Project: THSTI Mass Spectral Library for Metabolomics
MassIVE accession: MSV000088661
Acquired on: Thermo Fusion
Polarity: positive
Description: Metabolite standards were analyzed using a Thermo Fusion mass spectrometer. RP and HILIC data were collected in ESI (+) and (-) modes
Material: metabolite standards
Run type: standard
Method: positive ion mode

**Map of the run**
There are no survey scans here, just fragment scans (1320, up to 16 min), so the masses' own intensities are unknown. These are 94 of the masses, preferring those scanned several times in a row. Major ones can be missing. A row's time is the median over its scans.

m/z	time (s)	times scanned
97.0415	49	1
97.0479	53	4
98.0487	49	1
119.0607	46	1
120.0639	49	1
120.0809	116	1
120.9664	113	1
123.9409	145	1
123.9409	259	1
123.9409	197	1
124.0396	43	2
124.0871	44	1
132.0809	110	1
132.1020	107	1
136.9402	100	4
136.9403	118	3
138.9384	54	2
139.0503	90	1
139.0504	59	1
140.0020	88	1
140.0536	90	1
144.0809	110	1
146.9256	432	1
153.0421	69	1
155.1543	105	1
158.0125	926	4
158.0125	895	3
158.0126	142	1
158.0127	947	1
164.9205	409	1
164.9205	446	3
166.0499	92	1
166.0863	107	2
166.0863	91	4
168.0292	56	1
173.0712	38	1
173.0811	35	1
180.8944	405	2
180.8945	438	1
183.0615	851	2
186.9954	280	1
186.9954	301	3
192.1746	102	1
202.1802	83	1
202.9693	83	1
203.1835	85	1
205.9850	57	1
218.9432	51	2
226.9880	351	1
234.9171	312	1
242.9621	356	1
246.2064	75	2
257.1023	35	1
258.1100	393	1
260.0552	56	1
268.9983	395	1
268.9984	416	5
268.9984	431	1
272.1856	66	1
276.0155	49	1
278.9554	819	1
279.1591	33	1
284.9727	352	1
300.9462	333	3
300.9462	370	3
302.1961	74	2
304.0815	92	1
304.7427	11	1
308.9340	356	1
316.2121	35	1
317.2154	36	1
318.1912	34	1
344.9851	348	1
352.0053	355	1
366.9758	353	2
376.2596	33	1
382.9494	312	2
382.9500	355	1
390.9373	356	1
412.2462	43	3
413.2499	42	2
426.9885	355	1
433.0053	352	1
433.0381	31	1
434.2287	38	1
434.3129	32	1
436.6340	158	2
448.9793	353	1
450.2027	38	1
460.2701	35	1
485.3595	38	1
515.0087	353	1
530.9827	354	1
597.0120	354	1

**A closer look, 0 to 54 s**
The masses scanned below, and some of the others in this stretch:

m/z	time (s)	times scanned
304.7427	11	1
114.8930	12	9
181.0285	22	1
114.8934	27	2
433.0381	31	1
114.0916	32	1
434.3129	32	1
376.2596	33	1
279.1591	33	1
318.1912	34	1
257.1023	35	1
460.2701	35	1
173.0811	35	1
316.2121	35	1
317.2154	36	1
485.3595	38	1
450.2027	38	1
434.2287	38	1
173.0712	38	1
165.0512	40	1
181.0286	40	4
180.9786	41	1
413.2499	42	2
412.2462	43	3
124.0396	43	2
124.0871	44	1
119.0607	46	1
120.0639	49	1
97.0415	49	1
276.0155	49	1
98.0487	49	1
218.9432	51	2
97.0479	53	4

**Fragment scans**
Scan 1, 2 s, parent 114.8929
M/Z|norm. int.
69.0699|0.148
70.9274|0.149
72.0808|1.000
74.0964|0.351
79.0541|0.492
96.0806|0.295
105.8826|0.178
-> No confident match or formula.

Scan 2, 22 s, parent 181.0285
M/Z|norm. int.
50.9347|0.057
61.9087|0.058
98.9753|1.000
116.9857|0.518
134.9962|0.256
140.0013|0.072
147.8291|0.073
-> Likely inorganic or metal-containing ion.

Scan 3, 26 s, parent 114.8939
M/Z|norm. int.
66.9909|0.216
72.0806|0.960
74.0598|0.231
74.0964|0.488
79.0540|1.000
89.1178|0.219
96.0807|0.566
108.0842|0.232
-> Not annotated.

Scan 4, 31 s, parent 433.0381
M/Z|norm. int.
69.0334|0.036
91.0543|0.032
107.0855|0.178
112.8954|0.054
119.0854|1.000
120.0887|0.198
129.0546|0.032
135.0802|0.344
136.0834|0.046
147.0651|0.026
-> Fragments with one fitting formula: 135.0802 C9H11O+, 119.0854 C9H11+, 107.0855 C8H11+. Formula candidates: C23H13O7S+, score 0.69. The first would be C23H12O7S as [M+H]+.

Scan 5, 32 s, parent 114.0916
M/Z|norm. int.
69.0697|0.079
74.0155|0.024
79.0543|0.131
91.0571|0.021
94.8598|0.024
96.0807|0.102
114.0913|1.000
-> [M+H]+ of C6H11NO; a weak lead is Caprolactam, OC1=NCCCCC1 or something close to it.
Fragment ions:
114.0913 precursor
96.0807 C6H10N+
79.0543 C6H7+
69.0697 C5H9+
Ranked candidates for C6H11NO [M+H]+:
31% Caprolactam, OC1=NCCCCC1
6% 2-iminocyclohexan-1-ol, N=C1CCCCC1O
5% 4-aminocyclohex-3-en-1-ol, NC1=CCC(O)CC1
5% Cyclohexanone oxime, ON=C1CCCCC1
53% none of these

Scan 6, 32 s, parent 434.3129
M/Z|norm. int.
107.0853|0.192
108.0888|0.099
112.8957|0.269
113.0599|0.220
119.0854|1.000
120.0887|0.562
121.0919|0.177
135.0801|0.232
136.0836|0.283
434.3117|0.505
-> Fragments with one fitting formula: 135.0801 C9H11O+, 119.0854 C9H11+, 113.0599 C6H9O2+, 107.0853 C8H11+.

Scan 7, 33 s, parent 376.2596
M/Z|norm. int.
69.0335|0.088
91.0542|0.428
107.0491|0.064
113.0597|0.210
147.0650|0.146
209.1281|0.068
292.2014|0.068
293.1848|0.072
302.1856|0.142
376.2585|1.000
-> [M+H]+ of C21H33N3O3; a weak lead is CC(C)(C)C(=O)Nc1cc(NC(=O)C(C)(C)C)cc(NC(=O)C(C)(C)C)c1 or something close to it.
Fragment ions:
376.2585 precursor
302.1856 C17H24N3O2+
293.1848 C16H25N2O3+
292.2014 C16H26N3O2+
209.1281 C11H17N2O2+
113.0597 C6H9O2+
107.0491 C7H7O+
91.0542 C7H7+
69.0335 C4H5O+
Ranked candidates for C21H33N3O3 [M+H]+:
42% CC(C)(C)C(=O)Nc1cc(NC(=O)C(C)(C)C)cc(NC(=O)C(C)(C)C)c1
5% N-[3,5-bis(2-methylbutanoylamino)phenyl]-2-methylbutanamide, CCC(C)C(=O)Nc1cc(NC(=O)C(C)CC)cc(NC(=O)C(C)CC)c1
53% none of these

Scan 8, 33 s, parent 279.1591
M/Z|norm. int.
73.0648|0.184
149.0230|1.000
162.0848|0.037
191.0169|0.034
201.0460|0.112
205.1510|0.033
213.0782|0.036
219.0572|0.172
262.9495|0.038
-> Ion C16H23O4+, likely [M+H]+ of C16H22O4; structure open. Class: Benzene and substituted derivatives. This scan alone may not settle the call.
Fragment ions:
149.0230 C8H5O3+
73.0648 C4H9O+

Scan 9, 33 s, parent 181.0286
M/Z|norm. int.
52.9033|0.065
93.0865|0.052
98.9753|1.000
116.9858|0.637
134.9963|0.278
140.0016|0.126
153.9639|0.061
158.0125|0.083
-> Likely calcium adduct ion: CaC6H9N2O2+.

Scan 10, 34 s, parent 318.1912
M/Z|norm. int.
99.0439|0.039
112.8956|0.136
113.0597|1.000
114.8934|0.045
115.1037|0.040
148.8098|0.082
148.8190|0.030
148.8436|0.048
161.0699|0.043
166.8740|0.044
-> Tentative composition C15H28NO6+.
Fragment ions:
113.0597 C6H9O2+

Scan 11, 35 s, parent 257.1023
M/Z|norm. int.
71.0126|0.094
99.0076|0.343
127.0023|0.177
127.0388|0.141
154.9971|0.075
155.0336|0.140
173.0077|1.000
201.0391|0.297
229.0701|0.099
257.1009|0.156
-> Tentative composition C12H17O6+.
Fragment ions:
257.1009 precursor
229.0701 C10H13O6+
201.0391 C8H9O6+
173.0077 C6H5O6+
155.0336 C7H7O4+
127.0388 C6H7O3+
127.0023 C5H3O4+
99.0076 C4H3O3+
71.0126 C3H3O2+
Ranked candidates for C12H16O6 [M+H]+:
12% diethyl 5-ethoxyfuran-2,3-dicarboxylate, CCOC(=O)c1cc(OCC)oc1C(=O)OCC
5% dipropan-2-yl (2S)-5-oxo-2H-furan-2,3-dicarboxylate, CC(C)OC(=O)C1=CC(=O)OC1C(=O)OC(C)C
83% none of these

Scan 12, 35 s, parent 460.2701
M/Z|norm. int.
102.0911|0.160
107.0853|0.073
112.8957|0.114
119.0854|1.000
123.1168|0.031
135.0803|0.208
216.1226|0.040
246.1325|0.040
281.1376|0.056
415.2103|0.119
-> Tentative composition C26H38NO6+. This scan alone may not settle the call.
Fragment ions:
415.2103 C24H31O6+
281.1376 C15H21O5+
216.1226 C10H18NO4+
135.0803 C9H11O+
119.0854 C9H11+
107.0853 C8H11+
102.0911 C5H12NO+

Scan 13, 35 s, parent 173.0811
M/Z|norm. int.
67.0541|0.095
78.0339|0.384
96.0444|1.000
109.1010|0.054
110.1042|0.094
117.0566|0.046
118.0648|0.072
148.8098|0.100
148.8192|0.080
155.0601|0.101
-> Fragments with one fitting formula: 118.0648 C8H8N+, 96.0444 C5H6NO+, 78.0339 C5H4N+, 67.0541 C5H7+.

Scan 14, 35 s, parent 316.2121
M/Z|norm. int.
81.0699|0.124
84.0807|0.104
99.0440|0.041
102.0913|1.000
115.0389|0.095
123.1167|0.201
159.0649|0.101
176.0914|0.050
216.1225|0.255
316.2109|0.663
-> [M+H]+ of C16H29NO5; best candidate, uncertain: COC(=O)CCC(=O)OCCN1C(C)(C)CC(O)CC1(C)C.
Fragment ions:
316.2109 precursor
216.1225 C10H18NO4+
176.0914 C7H14NO4+
159.0649 C7H11O4+
123.1167 C9H15+
115.0389 C5H7O3+
102.0913 C5H12NO+
99.0440 C5H7O2+
84.0807 C5H10N+
81.0699 C6H9+
Ranked candidates for C16H29NO5 [M+H]+:
61% COC(=O)CCC(=O)OCCN1C(C)(C)CC(O)CC1(C)C
7% C=C(CC(=O)OC)OOCCN1C(C)(C)CC(O)CC1(C)C
5% COC(=O)CCC(=O)OCCN1C(C)(C)CCC(O)C1(C)C
27% none of these

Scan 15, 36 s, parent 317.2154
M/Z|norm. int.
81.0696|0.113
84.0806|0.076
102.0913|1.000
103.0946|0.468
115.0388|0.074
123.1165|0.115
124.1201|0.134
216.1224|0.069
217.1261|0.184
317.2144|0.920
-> [M+H]+ of C16H29NO5; best candidate, uncertain: COC(=O)CCC(=O)OCCN1C(C)(C)CC(O)CC1(C)C. What was isolated is the M+1 isotope of that ion.

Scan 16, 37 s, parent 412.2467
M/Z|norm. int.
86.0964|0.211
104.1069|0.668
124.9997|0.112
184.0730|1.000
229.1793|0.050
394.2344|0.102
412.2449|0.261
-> Fragments are those of a lysophosphatidylcholine. Mass fits LPC 10:0, C18H38NO7P, as [M+H]+. The spectrum gives chain length, not branching or attachment site.
Fragment ions:
412.2449 precursor
394.2344 C18H37NO6P+
229.1793 C13H25O3+
184.0730 C5H15NO4P+
124.9997 C2H6O4P+
104.1069 C5H14NO+
86.0964 C5H12N+

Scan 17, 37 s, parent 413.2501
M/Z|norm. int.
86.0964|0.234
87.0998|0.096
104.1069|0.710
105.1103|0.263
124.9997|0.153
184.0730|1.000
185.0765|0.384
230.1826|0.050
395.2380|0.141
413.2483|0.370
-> Ion C18H39NO7P+, likely [M+H]+ of C18H38NO7P; structure open. Class: Glycerophospholipids. What was isolated is the M+1 isotope of that ion.

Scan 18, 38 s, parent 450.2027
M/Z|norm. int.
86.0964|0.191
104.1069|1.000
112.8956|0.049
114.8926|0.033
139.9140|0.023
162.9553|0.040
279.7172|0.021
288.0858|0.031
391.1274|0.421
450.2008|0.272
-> Tentative composition C18H38KNO7P+. Another ion of the same compound would help confirm this.
Fragment ions:
450.2008 precursor
391.1274 C15H29KO7P+
162.9553 C2H5KO4P+
104.1069 C5H14NO+
86.0964 C5H12N+

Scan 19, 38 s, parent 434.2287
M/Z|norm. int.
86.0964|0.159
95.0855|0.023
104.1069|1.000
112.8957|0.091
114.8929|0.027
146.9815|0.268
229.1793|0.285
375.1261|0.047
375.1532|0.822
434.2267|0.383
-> Appears at about the same time as scan 16, and together they fit one molecule, C18H38NO7P, as [M+H]+ there and [M+Na]+ here. [M+Na]+ of LPC 10:0, C18H38NO7P; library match, given at the level the spectrum supports.
Fragment ions:
434.2267 precursor
375.1532 C15H29NaO7P+
229.1793 C13H25O3+
146.9815 C2H5NaO4P+
104.1069 C5H14NO+
95.0855 C7H11+
86.0964 C5H12N+

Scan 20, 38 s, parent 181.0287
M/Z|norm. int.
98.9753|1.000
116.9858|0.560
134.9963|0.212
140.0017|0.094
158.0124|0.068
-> Likely calcium adduct ion: CaC6H9N2O2+.

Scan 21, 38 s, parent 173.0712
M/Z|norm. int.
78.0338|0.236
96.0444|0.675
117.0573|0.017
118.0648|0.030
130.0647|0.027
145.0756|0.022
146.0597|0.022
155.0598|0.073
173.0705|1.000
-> Composition C10H9N2O+; not identified further.
Fragment ions:
173.0705 precursor
155.0598 C10H7N2+
118.0648 C8H8N+
96.0444 C5H6NO+
78.0338 C5H4N+

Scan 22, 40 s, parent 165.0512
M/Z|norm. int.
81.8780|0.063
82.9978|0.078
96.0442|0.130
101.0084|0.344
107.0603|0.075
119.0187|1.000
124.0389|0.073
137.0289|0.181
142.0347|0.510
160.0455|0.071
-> Likely magnesium adduct ion: MgC6H9N2O2+.

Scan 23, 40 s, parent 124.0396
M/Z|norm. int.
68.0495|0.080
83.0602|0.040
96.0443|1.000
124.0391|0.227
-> Ion C6H6NO2+, likely [M+H]+ of C6H5NO2; structure open.
Fragment ions:
124.0391 precursor
96.0443 C5H6NO+
68.0495 C4H6N+
Ranked candidates for C6H5NO2 [M+H]+:
6% 5-iminocyclohex-3-ene-1,2-dione, N=C1C=CC(=O)C(=O)C1
6% 6-iminocyclohex-3-ene-1,2-dione, N=C1CC=CC(=O)C1=O
88% none of these

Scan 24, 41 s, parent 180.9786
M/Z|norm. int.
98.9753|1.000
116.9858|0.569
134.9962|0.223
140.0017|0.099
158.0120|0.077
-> Likely inorganic or metal-containing ion.

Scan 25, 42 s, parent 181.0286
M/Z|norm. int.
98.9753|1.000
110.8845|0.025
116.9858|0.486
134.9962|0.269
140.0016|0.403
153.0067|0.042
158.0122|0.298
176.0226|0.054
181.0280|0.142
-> Likely calcium adduct ion: CaC6H9N2O2+.

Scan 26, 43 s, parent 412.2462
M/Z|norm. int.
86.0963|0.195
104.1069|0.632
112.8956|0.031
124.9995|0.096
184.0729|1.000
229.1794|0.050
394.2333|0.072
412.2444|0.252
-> [M+H]+ of LPC 10:0, C18H38NO7P (rule-based lipid annotation).
Fragment ions:
412.2444 precursor
229.1794 C13H25O3+
184.0729 C5H15NO4P+
124.9995 C2H6O4P+
104.1069 C5H14NO+
86.0963 C5H12N+

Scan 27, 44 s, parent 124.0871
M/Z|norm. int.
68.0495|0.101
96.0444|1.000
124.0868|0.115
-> Tentative composition C6H10N3+. Much of the strong signal is not assigned to this ion.

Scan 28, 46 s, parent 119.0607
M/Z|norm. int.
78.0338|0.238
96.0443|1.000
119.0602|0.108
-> Composition C7H7N2+; not identified further. This scan alone may not settle the call. Much of the strong signal is not assigned to this ion.

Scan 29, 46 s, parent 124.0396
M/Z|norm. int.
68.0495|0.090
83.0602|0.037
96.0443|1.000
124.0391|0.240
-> Ion C6H6NO2+, likely [M+H]+ of C6H5NO2; structure open.
Fragment ions:
124.0391 precursor
96.0443 C5H6NO+
68.0495 C4H6N+
Ranked candidates for C6H5NO2 [M+H]+:
40% Picolinic acid, O=C(O)c1ccccn1
5% 2-Hydroxy-4-imino-2,5-cyclohexadienone, NC1=CC(=O)C(=O)C=C1
55% none of these

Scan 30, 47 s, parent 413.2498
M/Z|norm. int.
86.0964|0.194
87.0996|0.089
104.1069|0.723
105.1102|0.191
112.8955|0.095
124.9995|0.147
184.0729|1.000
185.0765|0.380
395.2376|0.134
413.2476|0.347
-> Ion C18H39NO7P+, likely [M+H]+ of C18H38NO7P; structure open. What was isolated is the M+1 isotope of that ion.

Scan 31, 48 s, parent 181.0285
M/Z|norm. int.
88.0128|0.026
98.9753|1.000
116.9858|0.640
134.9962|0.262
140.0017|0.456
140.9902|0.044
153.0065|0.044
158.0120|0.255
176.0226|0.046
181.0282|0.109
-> Likely calcium adduct ion: CaC6H9N2O2+.

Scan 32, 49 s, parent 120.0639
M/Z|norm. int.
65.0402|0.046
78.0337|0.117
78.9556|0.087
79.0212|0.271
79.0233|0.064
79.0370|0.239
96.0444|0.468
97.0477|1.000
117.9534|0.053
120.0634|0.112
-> Tentative composition C7H7N2+. What was isolated is the M+1 isotope of that ion.

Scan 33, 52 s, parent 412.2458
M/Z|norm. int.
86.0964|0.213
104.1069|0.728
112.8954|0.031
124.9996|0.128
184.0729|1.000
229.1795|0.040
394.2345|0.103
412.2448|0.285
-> Lipid: LPC 10:0 (C18H38NO7P, [M+H]+).
Fragment ions:
412.2448 precursor
394.2345 C18H37NO6P+
229.1795 C13H25O3+
184.0729 C5H15NO4P+
124.9996 C2H6O4P+
104.1069 C5H14NO+
86.0964 C5H12N+

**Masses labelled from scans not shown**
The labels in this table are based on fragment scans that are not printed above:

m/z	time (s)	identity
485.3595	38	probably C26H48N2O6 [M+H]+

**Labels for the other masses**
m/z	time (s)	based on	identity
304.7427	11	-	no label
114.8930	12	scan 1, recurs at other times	no label (perhaps background, or a peak's tail)
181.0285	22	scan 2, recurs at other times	probably an inorganic or metal-containing ion (perhaps background, or a peak's tail)
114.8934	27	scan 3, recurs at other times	no label (perhaps background, or a peak's tail)
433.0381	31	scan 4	no label
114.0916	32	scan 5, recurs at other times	tentatively Caprolactam or an isomer, C6H11NO [M+H]+, usually a lab contaminant (perhaps background, or a peak's tail)
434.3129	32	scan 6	no label
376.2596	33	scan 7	tentatively CC(C)(C)C(=O)Nc1cc(NC(=O)C(C)(C)C)cc(NC(=O)C(C)(C)C)c1 or an isomer, C21H33N3O3 [M+H]+, usually a lab contaminant
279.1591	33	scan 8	probably C16H22O4 [M+H]+
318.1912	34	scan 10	tentatively C15H28NO6+
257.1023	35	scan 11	tentatively C12H17O6+
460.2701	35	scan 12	tentatively C26H38NO6+
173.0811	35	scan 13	no label
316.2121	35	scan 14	tentatively COC(=O)CCC(=O)OCCN1C(C)(C)CC(O)CC1(C)C, C16H29NO5 [M+H]+, usually a lab contaminant
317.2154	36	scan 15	perhaps an isotope peak of C16H30NO5+
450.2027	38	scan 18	tentatively C18H38KNO7P+
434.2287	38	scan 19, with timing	probably [M+Na]+ of the molecule that gives 412.2462 (LPC 10:0)
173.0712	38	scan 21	C10H9N2O+
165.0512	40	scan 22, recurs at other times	probably a magnesium adduct ion (perhaps background, or a peak's tail)
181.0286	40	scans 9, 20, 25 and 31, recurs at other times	probably a calcium adduct ion (perhaps background, or a peak's tail)
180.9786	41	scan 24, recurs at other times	probably an inorganic or metal-containing ion (perhaps background, or a peak's tail)
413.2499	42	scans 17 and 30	perhaps an isotope peak of C18H39NO7P+
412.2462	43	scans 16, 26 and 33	LPC 10:0, C18H38NO7P [M+H]+
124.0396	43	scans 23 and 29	probably C6H5NO2 [M+H]+
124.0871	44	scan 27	tentatively C6H10N3+ (the spectrum may be mixed)
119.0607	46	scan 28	probably C7H7N2+ (the spectrum may be mixed)
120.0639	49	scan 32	perhaps an isotope peak of C7H7N2+
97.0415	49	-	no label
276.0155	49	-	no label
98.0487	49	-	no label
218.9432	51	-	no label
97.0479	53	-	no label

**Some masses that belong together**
- At 43 s, 2 masses probably come from one molecule, LPC 10:0 (C18H38NO7P): 412.2462 [M+H]+ and 434.2287 [M+Na]+.